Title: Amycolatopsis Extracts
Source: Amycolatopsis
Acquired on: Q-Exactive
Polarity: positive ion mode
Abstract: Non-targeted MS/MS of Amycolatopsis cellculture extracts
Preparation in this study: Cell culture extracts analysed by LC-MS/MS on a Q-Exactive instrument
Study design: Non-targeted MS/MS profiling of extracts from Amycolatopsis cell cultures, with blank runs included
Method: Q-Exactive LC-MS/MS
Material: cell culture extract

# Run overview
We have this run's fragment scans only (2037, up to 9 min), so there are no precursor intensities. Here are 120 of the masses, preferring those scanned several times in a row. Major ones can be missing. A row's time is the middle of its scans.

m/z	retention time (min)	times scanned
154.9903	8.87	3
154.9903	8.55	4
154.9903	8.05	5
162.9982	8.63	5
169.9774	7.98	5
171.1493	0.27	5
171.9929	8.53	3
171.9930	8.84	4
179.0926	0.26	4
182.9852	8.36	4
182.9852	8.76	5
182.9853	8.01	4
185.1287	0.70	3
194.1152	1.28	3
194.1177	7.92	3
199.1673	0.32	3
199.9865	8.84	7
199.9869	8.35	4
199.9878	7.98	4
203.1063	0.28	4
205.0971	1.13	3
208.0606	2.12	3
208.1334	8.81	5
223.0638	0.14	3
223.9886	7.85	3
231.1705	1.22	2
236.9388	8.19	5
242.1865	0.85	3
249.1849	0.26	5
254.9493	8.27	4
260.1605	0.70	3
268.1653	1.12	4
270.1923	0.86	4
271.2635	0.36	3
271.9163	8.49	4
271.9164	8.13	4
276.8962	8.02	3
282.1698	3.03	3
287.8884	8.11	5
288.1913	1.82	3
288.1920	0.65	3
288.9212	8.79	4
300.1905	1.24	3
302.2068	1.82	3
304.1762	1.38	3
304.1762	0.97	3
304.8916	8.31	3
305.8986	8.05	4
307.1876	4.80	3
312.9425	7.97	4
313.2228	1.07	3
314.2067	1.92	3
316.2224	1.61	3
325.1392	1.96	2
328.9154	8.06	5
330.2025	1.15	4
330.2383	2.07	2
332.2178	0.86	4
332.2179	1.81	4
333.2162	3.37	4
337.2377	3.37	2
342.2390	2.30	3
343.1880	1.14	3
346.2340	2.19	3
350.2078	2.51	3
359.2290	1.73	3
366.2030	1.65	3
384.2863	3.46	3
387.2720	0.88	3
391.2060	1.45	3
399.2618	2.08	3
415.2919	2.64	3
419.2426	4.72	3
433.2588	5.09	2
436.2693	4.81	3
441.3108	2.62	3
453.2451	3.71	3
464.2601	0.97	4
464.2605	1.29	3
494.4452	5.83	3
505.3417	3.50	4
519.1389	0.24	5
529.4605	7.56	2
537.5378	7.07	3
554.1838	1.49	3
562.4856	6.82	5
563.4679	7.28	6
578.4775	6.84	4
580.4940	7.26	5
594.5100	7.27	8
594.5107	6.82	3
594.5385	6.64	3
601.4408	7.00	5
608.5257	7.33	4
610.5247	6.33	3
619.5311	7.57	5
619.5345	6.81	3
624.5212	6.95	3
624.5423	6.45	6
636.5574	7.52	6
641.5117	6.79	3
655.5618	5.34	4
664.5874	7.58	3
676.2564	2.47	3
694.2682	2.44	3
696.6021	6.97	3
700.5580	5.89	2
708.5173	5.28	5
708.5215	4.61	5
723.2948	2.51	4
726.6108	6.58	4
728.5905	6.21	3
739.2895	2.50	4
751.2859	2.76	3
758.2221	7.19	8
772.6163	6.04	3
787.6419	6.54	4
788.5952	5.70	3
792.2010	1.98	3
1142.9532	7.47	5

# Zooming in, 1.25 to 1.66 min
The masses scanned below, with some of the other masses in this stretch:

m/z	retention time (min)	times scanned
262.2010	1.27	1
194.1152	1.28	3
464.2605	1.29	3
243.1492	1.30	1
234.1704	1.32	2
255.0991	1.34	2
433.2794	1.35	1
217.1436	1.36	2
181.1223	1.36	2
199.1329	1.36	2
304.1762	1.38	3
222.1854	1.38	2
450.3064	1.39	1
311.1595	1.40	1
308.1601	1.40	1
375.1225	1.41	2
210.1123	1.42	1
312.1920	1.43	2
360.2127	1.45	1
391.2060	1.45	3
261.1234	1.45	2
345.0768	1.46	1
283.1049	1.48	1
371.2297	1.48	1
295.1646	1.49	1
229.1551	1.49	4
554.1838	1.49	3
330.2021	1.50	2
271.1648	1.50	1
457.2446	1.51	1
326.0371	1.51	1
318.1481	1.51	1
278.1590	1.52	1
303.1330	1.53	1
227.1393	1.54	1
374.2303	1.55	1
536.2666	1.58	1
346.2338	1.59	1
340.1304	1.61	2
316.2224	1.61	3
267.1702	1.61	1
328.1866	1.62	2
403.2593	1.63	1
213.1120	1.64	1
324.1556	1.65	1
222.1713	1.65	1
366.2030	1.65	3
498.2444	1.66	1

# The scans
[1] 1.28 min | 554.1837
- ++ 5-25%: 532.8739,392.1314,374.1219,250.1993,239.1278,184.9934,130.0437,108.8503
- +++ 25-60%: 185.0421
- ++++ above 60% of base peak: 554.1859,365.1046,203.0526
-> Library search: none. No confident formula. Losses from the precursor: C6H10O5 to 392.1314, C6H12O6 to 374.1219.

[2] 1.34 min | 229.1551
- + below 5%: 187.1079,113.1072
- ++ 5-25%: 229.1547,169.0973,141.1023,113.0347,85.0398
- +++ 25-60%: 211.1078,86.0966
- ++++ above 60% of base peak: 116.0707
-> The ion is C11H21N2O3+. Estimated probability 1.00. Class: Carboxylic acids and derivatives.
Peak assignments:
85.0398 C3H5N2O+ (loss of C8H16O2)
86.0966 C5H12N+ (loss of C6H9NO3)
113.0347 C4H5N2O2+ (loss of C7H16O)
116.0707 C5H10NO2+ (loss of C6H11NO)
141.1023 C7H13N2O+ (loss of C4H8O2)
169.0973 C8H13N2O2+ (loss of C3H8O)
187.1079 C8H15N2O3+ (loss of C3H6)
229.1547 C11H21N2O3+ (precursor)

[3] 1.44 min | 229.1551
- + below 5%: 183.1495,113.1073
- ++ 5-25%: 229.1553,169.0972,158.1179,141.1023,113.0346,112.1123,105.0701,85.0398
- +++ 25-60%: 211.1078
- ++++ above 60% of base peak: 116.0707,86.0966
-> Ion C11H21N2O3+, likely [M+H]+ of C11H20N2O3; structure open. Estimated probability 0.96. Class: Carboxylic acids and derivatives.
Peak assignments:
85.0398 C3H5N2O+ (loss of C8H16O2)
86.0966 C5H12N+ (loss of C6H9NO3)
105.0701 C8H9+
112.1123 C7H14N+ (loss of C4H7NO3)
113.0346 C4H5N2O2+ (loss of C7H16O)
116.0707 C5H10NO2+ (loss of C6H11NO)
141.1023 C7H13N2O+ (loss of C4H8O2)
158.1179 C8H16NO2+ (loss of C3H5NO)
169.0972 C8H13N2O2+ (loss of C3H8O)
229.1553 C11H21N2O3+ (precursor)

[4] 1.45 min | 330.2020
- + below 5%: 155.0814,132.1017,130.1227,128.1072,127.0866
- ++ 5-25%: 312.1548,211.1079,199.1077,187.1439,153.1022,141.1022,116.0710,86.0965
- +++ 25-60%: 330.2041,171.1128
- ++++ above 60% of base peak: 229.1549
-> [M+H]+ of C15H27N3O5; a weak lead is Thr-Pro-Ile, CCC(C)C(NC(=O)C1CCCN1C(=O)C(N)C(C)O)C(=O)O or something close to it. Estimated probability 0.52.
Chance of each structure for C15H27N3O5 [M+H]+:
Thr-Pro-Ile, CCC(C)C(NC(=O)C1CCCN1C(=O)C(N)C(C)O)C(=O)O 0.42
Thr-Pro-Leu, CC(C)CC(NC(=O)C1CCCN1C(=O)C(N)C(C)O)C(=O)O 0.17
other 0.41
Peak assignments:
86.0965 C5H12N+
116.0710 C5H10NO2+
127.0866 C6H11N2O+
130.1227 C7H16NO+
132.1017 C6H14NO2+ (loss of C9H14N2O3)
141.1022 C7H13N2O+ (loss of C8H15NO4)
153.1022 C8H13N2O+ (loss of C7H15NO4)
155.0814 C7H11N2O2+ (loss of C8H17NO3)
171.1128 C8H15N2O2+ (loss of C7H13NO3)
187.1439 C9H19N2O2+ (loss of C6H9NO3)
199.1077 C9H15N2O3+ (loss of C6H13NO2)
211.1079 C10H15N2O3+ (loss of C5H13NO2)
229.1549 C11H21N2O3+ (loss of C4H7NO2)
330.2041 C15H28N3O5+ (precursor)

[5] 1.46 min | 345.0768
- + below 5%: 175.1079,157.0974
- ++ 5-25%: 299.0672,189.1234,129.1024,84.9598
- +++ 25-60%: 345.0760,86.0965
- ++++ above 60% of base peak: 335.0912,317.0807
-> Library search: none. No confident formula. By mass alone: 129.1024 C6H13N2O+, 86.0965 C5H12N+. Often a marker: 86.0965 (leucine or isoleucine immonium); isomers are possible.

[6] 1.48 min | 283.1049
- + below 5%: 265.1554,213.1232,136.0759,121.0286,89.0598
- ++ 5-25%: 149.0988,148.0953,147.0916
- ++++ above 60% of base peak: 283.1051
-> [M+Na]+ of C14H16N2O3; a weak lead is cyclo(tyrosyl-prolyl), O=C1NC(Cc2ccc(O)cc2)C(=O)N2CCCC12 or something close to it.

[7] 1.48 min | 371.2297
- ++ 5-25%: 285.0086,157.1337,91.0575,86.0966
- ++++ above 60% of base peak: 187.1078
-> Ion C17H31N4O5+, likely [M+H]+ of C17H30N4O5; structure open. Estimated probability 0.93. Class: Polypeptides.
Peak assignments:
86.0966 C5H12N+
157.1337 C8H17N2O+
187.1078 C8H15N2O3+ (loss of C9H16N2O2)

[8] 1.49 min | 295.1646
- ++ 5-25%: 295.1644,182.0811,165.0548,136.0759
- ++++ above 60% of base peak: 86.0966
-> [M+H]+ of C15H22N2O4; a weak lead is H-Leu-Tyr-OH, CC(C)CC(N)C(=O)NC(Cc1ccc(O)cc1)C(=O)O or something close to it. Estimated probability 0.65. Class: Carboxylic acids and derivatives.
Peak assignments:
86.0966 C5H12N+
136.0759 C8H10NO+ (loss of C7H13NO3)
165.0548 C9H9O3+ (loss of C6H14N2O)
182.0811 C9H12NO3+ (loss of C6H11NO)
295.1644 C15H23N2O4+ (precursor)

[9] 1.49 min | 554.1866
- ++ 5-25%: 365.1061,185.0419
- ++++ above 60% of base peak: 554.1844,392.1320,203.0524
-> Ion C23H33NNaO13+, likely [M+Na]+ of C23H33NO13; structure open. Estimated probability 0.96.
Peak assignments:
185.0419 C6H10NaO5+
203.0524 C6H12NaO6+
365.1061 C12H22NaO11+ (loss of C11H11NO2)
392.1320 C17H23NNaO8+ (loss of C6H10O5)
554.1844 C23H33NNaO13+ (precursor)

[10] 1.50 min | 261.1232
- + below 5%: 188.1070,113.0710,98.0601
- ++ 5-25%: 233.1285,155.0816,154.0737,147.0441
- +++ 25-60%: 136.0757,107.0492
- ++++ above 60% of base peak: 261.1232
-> Comes out with scan 6, and the two masses fit one molecule, C14H16N2O3, as [M+Na]+ there and [M+H]+ here. Tentative: cyclo(tyrosyl-prolyl) (C14H16N2O3, [M+H]+), O=C1C(Cc2ccc(O)cc2)N=C(O)C2CCCN12, or a close isomer. Belongs to Organic acids and derivatives / Carboxylic acids and derivatives.
Peak assignments:
98.0601 C5H8NO+ (loss of C9H9NO2)
107.0492 C7H7O+ (loss of C7H10N2O2)
113.0710 C5H9N2O+ (loss of C9H8O2)
136.0757 C8H10NO+ (loss of C6H7NO2)
147.0441 C9H7O2+ (loss of C5H10N2O)
155.0816 C7H11N2O2+ (loss of C7H6O)
188.1070 C12H14NO+ (loss of C2H3NO2)
233.1285 C13H17N2O2+ (loss of CO)
261.1232 C14H17N2O3+ (precursor)

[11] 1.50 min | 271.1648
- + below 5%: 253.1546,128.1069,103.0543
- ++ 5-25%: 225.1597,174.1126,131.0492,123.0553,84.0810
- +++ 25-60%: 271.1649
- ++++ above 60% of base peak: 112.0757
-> Ion C13H23N2O4+, likely [M+H]+ of C13H22N2O4; structure open. Estimated probability 0.97. Class: Carboxylic acids and derivatives.
Peak assignments:
84.0810 C5H10N+ (loss of C8H13NO4)
103.0543 C8H7+
112.0757 C6H10NO+ (loss of C7H13NO3)
123.0553 C6H7N2O+ (loss of C7H16O3)
131.0492 C9H7O+
174.1126 C8H16NO3+ (loss of C5H7NO)
225.1597 C12H21N2O2+ (loss of CH2O2)
271.1649 C13H23N2O4+ (precursor)

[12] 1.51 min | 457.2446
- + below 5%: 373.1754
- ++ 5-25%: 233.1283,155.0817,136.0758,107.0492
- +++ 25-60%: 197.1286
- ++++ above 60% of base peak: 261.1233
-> [M+H]+ of C24H32N4O5; a weak lead is Mabetailiamide, CC(C)C1NC(=O)C2CCCN2C(=O)C(Cc2ccc(O)cc2)NC(=O)C2CCCN2C1=O or something close to it. Estimated probability 0.59. Class: Carboxylic acids and derivatives.
Peak assignments:
107.0492 C7H7O+
136.0758 C8H10NO+
155.0817 C7H11N2O2+
197.1286 C10H17N2O2+
233.1283 C13H17N2O2+
261.1233 C14H17N2O3+ (loss of C10H16N2O2)

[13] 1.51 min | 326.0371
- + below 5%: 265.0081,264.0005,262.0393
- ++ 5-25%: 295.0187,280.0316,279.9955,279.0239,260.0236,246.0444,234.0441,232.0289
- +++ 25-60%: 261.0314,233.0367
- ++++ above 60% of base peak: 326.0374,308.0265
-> [M+H]+ of C11H11N5O3S2, probably Urothion, CSc1c(C(O)CO)sc2nc3nc(N)[nH]c(=O)c3nc12. Estimated probability 0.77. Class: Pteridines and derivatives.
Chance of each structure for C11H11N5O3S2 [M+H]+:
Urothion, CSc1c(C(O)CO)sc2nc3nc(N)[nH]c(=O)c3nc12 0.77
other 0.23
Peak assignments:
232.0289 C9H6N5OS+ (loss of C2H6O2S)
233.0367 C9H7N5OS+•
234.0441 C9H8N5OS+ (loss of C2H4O2S)
246.0444 C10H8N5OS+ (loss of CH4O2S)
260.0236 C10H6N5O2S+
261.0314 C10H7N5O2S+•
264.0005 C9H6N5OS2+ (piece *c1sc2nc3nc(N)[nH]c(=O)c3nc2c1SC)
279.0239 C10H9N5OS2+•
279.9955 C9H6N5O2S2+ (loss of C2H6O)
280.0316 C10H10N5OS2+ (loss of CH2O2)
295.0187 C10H9N5O2S2+•
308.0265 C11H10N5O2S2+ (loss of H2O)
326.0374 C11H12N5O3S2+ (precursor)

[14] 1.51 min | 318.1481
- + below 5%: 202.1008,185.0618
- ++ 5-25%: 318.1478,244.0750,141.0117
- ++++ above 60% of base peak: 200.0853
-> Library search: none. Tentative formulas, best first: C13H24N3O4S+ 0.67. Top candidate: [M+H]+ of C13H23N3O4S. Assuming C13H24N3O4S+: fragment formulas: 244.0750 C9H14N3O3S+, 200.0853 C8H14N3OS+, 141.0117 C5H5N2OS+.

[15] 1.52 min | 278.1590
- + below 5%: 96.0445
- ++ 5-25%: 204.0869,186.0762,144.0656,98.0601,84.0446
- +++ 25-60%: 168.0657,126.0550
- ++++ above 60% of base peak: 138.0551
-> Ion C12H24NO6+, likely [M+H]+ of C12H23NO6; structure open. Estimated probability 0.99. Class: Organooxygen compounds.
Chance of each structure for C12H23NO6 [M+H]+:
CCCCOC1OC(CO)C(O)C(O)C1NC(C)=O 0.07
CCC(C)OC1OC(CO)C(O)C(O)C1NC(C)=O 0.06
other 0.87
Peak assignments:
84.0446 C4H6NO+ (loss of C8H18O5)
96.0445 C5H6NO+
98.0601 C5H8NO+ (loss of C7H16O5)
126.0550 C6H8NO2+
138.0551 C7H8NO2+
144.0656 C6H10NO3+ (loss of C6H14O3)
204.0869 C8H14NO5+ (loss of C4H10O)

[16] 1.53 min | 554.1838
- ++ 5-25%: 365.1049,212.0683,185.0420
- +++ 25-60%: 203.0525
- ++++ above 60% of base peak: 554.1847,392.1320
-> Ion C23H33NNaO13+, likely [M+Na]+ of C23H33NO13; structure open. Estimated probability 0.96.
Peak assignments:
185.0420 C6H10NaO5+
203.0525 C6H12NaO6+
212.0683 C11H11NNaO2+
365.1049 C12H22NaO11+ (loss of C11H11NO2)
392.1320 C17H23NNaO8+ (loss of C6H10O5)
554.1847 C23H33NNaO13+ (precursor)

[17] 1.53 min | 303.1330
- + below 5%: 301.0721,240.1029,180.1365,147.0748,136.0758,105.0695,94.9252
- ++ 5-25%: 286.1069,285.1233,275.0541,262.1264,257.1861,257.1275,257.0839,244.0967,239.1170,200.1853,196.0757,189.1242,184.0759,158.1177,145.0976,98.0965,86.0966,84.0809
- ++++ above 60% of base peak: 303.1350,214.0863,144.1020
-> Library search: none. Tentative formulas, best first: C16H19N2O4+ 0.89. Top candidate: [M+H]+ of C16H18N2O4. Assuming C16H19N2O4+: peaks explained: 286.1069 C16H16NO4+, 285.1233 C16H17N2O3+, 257.1275 C15H17N2O2+, 244.0967 C14H14NO3+, 240.1029 C15H14NO2+, 239.1170 C15H15N2O+, 214.0863 C13H12NO2+, 196.0757 C13H10NO+, 184.0759 C12H10NO+, 145.0976 C6H13N2O2+, 144.1020 C7H14NO2+, 136.0758 C8H10NO+, 105.0695 C8H9+, 98.0965 C6H12N+, 86.0966 C5H12N+, 84.0809 C5H10N+. Losses from the precursor: NH3 to 286.1069, H2O to 285.1233, CH2O2 to 257.1275.

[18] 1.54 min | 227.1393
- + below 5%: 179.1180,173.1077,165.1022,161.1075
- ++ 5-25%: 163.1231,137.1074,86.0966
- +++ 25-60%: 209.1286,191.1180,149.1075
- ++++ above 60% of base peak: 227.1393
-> Ion C11H19N2O3+, likely [M+H]+ of C11H18N2O3; structure open. Estimated probability 0.99. Class: Diazines.
Chance of each structure for C11H18N2O3 [M+H]+:
Cc1nc(C)c(CC(O)C(O)CO)nc1C (in silico) 0.12
other 0.88
Peak assignments:
86.0966 C5H12N+ (loss of C6H7NO3)
137.1074 C8H13N2+ (loss of C3H6O3)
149.1075 C9H13N2+ (loss of C2H6O3)
161.1075 C10H13N2+
163.1231 C10H15N2+ (loss of CH2O2 + H2O)
165.1022 C9H13N2O+ (loss of C2H6O2)
173.1077 C11H13N2+ (loss of 3 H2O)
179.1180 C10H15N2O+ (loss of CH4O2)
191.1180 C11H15N2O+ (loss of 2 H2O)
209.1286 C11H17N2O2+ (loss of H2O)
227.1393 C11H19N2O3+ (precursor)

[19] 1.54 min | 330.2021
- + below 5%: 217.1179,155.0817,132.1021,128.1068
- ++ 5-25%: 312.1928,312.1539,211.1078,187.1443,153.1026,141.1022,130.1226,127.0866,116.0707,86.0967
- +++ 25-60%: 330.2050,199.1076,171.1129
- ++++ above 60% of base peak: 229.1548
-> [M+H]+ of C15H27N3O5; a weak lead is Thr-Pro-Ile, CCC(C)C(NC(=O)C1CCCN1C(=O)C(N)C(C)O)C(=O)O or something close to it. Estimated probability 0.52.
Chance of each structure for C15H27N3O5 [M+H]+:
Thr-Pro-Ile, CCC(C)C(NC(=O)C1CCCN1C(=O)C(N)C(C)O)C(=O)O 0.42
Thr-Pro-Leu, CC(C)CC(NC(=O)C1CCCN1C(=O)C(N)C(C)O)C(=O)O 0.17
other 0.41
Peak assignments:
86.0967 C5H12N+
116.0707 C5H10NO2+
127.0866 C6H11N2O+
128.1068 C7H14NO+
130.1226 C7H16NO+
132.1021 C6H14NO2+ (loss of C9H14N2O3)
141.1022 C7H13N2O+ (loss of C8H15NO4)
153.1026 C8H13N2O+ (loss of C7H15NO4)
155.0817 C7H11N2O2+ (loss of C8H17NO3)
171.1129 C8H15N2O2+ (loss of C7H13NO3)
187.1443 C9H19N2O2+ (loss of C6H9NO3)
199.1076 C9H15N2O3+ (loss of C6H13NO2)
211.1078 C10H15N2O3+ (loss of C5H13NO2)
217.1179 C9H17N2O4+ (loss of C6H11NO)
229.1548 C11H21N2O3+ (loss of C4H7NO2)
312.1928 C15H26N3O4+ (loss of H2O)
330.2050 C15H28N3O5+ (precursor)

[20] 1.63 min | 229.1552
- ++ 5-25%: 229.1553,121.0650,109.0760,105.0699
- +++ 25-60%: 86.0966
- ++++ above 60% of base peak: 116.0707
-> Ion C11H21N2O3+, likely [M+H]+ of C11H20N2O3; structure open. Estimated probability 0.98. Class: Carboxylic acids and derivatives.
Chance of each structure for C11H20N2O3 [M+H]+:
H-Ile-Pro-OH, CCC(C)C(N)C(=O)N1CCCC1C(=O)O 0.09
Leucylproline, CC(C)CC(N)C(=O)N1CCCC1C(=O)O 0.09
other 0.82
Peak assignments:
86.0966 C5H12N+ (loss of C6H9NO3)
105.0699 C8H9+
109.0760 C6H9N2+ (loss of C5H12O3)
116.0707 C5H10NO2+ (loss of C6H11NO)
121.0650 C8H9O+
229.1553 C11H21N2O3+ (precursor)

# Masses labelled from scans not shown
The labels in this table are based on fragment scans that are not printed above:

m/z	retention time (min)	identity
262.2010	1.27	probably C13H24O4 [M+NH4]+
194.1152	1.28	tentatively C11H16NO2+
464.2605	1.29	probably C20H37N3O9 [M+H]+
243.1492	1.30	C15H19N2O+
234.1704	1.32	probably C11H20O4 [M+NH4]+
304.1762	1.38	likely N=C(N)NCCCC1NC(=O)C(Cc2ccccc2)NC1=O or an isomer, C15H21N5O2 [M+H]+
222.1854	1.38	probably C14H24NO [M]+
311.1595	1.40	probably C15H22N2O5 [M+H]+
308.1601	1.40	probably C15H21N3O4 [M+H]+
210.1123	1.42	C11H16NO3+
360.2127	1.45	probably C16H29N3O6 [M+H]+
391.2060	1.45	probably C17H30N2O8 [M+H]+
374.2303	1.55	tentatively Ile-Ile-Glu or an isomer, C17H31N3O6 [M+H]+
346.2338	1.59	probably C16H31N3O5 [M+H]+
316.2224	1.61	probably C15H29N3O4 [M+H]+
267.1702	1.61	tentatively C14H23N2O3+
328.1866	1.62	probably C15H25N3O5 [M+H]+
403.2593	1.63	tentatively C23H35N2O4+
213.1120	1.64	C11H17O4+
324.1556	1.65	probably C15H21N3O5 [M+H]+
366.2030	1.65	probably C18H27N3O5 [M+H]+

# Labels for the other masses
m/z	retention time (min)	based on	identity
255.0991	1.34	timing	probably [M+K]+ of the molecule that gives 234.1704 (C11H20O4)
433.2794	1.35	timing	probably [2M+H]+ of the molecule that gives 234.1704 (C11H20O4)
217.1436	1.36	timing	probably [M+H]+ of the molecule that gives 234.1704 (C11H20O4)
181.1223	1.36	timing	probably [M+H-2H2O]+ of the molecule that gives 234.1704 (C11H20O4)
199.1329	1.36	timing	probably [M+H-H2O]+ of the molecule that gives 234.1704 (C11H20O4)
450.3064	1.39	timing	probably [2M+NH4]+ of the molecule that gives 234.1704 (C11H20O4)
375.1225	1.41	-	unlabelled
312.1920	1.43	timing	probably [M+H-H2O]+ of the molecule that gives 330.2021 (tentatively Thr-Pro-Ile or an isomer)
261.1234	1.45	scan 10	tentatively cyclo(tyrosyl-prolyl) or an isomer, C14H16N2O3 [M+H]+
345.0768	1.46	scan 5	unlabelled
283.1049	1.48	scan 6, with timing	probably [M+Na]+ of the molecule that gives 261.1234 (tentatively cyclo(tyrosyl-prolyl) or an isomer)
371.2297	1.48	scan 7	probably C17H30N4O5 [M+H]+
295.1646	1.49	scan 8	tentatively H-Leu-Tyr-OH or an isomer, C15H22N2O4 [M+H]+
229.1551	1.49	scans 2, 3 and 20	probably C11H20N2O3 [M+H]+
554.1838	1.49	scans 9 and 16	probably C23H33NO13 [M+Na]+
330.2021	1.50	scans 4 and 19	tentatively Thr-Pro-Ile or an isomer, C15H27N3O5 [M+H]+
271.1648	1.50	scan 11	probably C13H22N2O4 [M+H]+
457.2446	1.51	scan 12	tentatively Mabetailiamide or an isomer, C24H32N4O5 [M+H]+
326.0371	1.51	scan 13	likely Urothion, C11H11N5O3S2 [M+H]+
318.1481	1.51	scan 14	unlabelled
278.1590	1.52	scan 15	probably C12H23NO6 [M+H]+
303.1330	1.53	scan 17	unlabelled
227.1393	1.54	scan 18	probably C11H18N2O3 [M+H]+
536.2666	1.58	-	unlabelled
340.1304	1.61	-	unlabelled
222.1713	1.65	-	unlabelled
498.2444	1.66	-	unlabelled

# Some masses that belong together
- At 1.32 min, 7 masses probably come from one molecule, C11H20O4: 234.1704 [M+NH4]+, 217.1436 [M+H]+, 255.0991 [M+K]+, 199.1329 [M+H-H2O]+, 181.1223 [M+H-2H2O]+, 433.2794 [2M+H]+ and 450.3064 [2M+NH4]+.
- At 1.45 min, 2 masses probably come from one molecule, tentatively cyclo(tyrosyl-prolyl) or an isomer (C14H16N2O3): 261.1234 [M+H]+ and 283.1049 [M+Na]+.
- At 1.50 min, 2 masses probably come from one molecule, tentatively Thr-Pro-Ile or an isomer (C15H27N3O5): 330.2021 [M+H]+ and 312.1920 [M+H-H2O]+.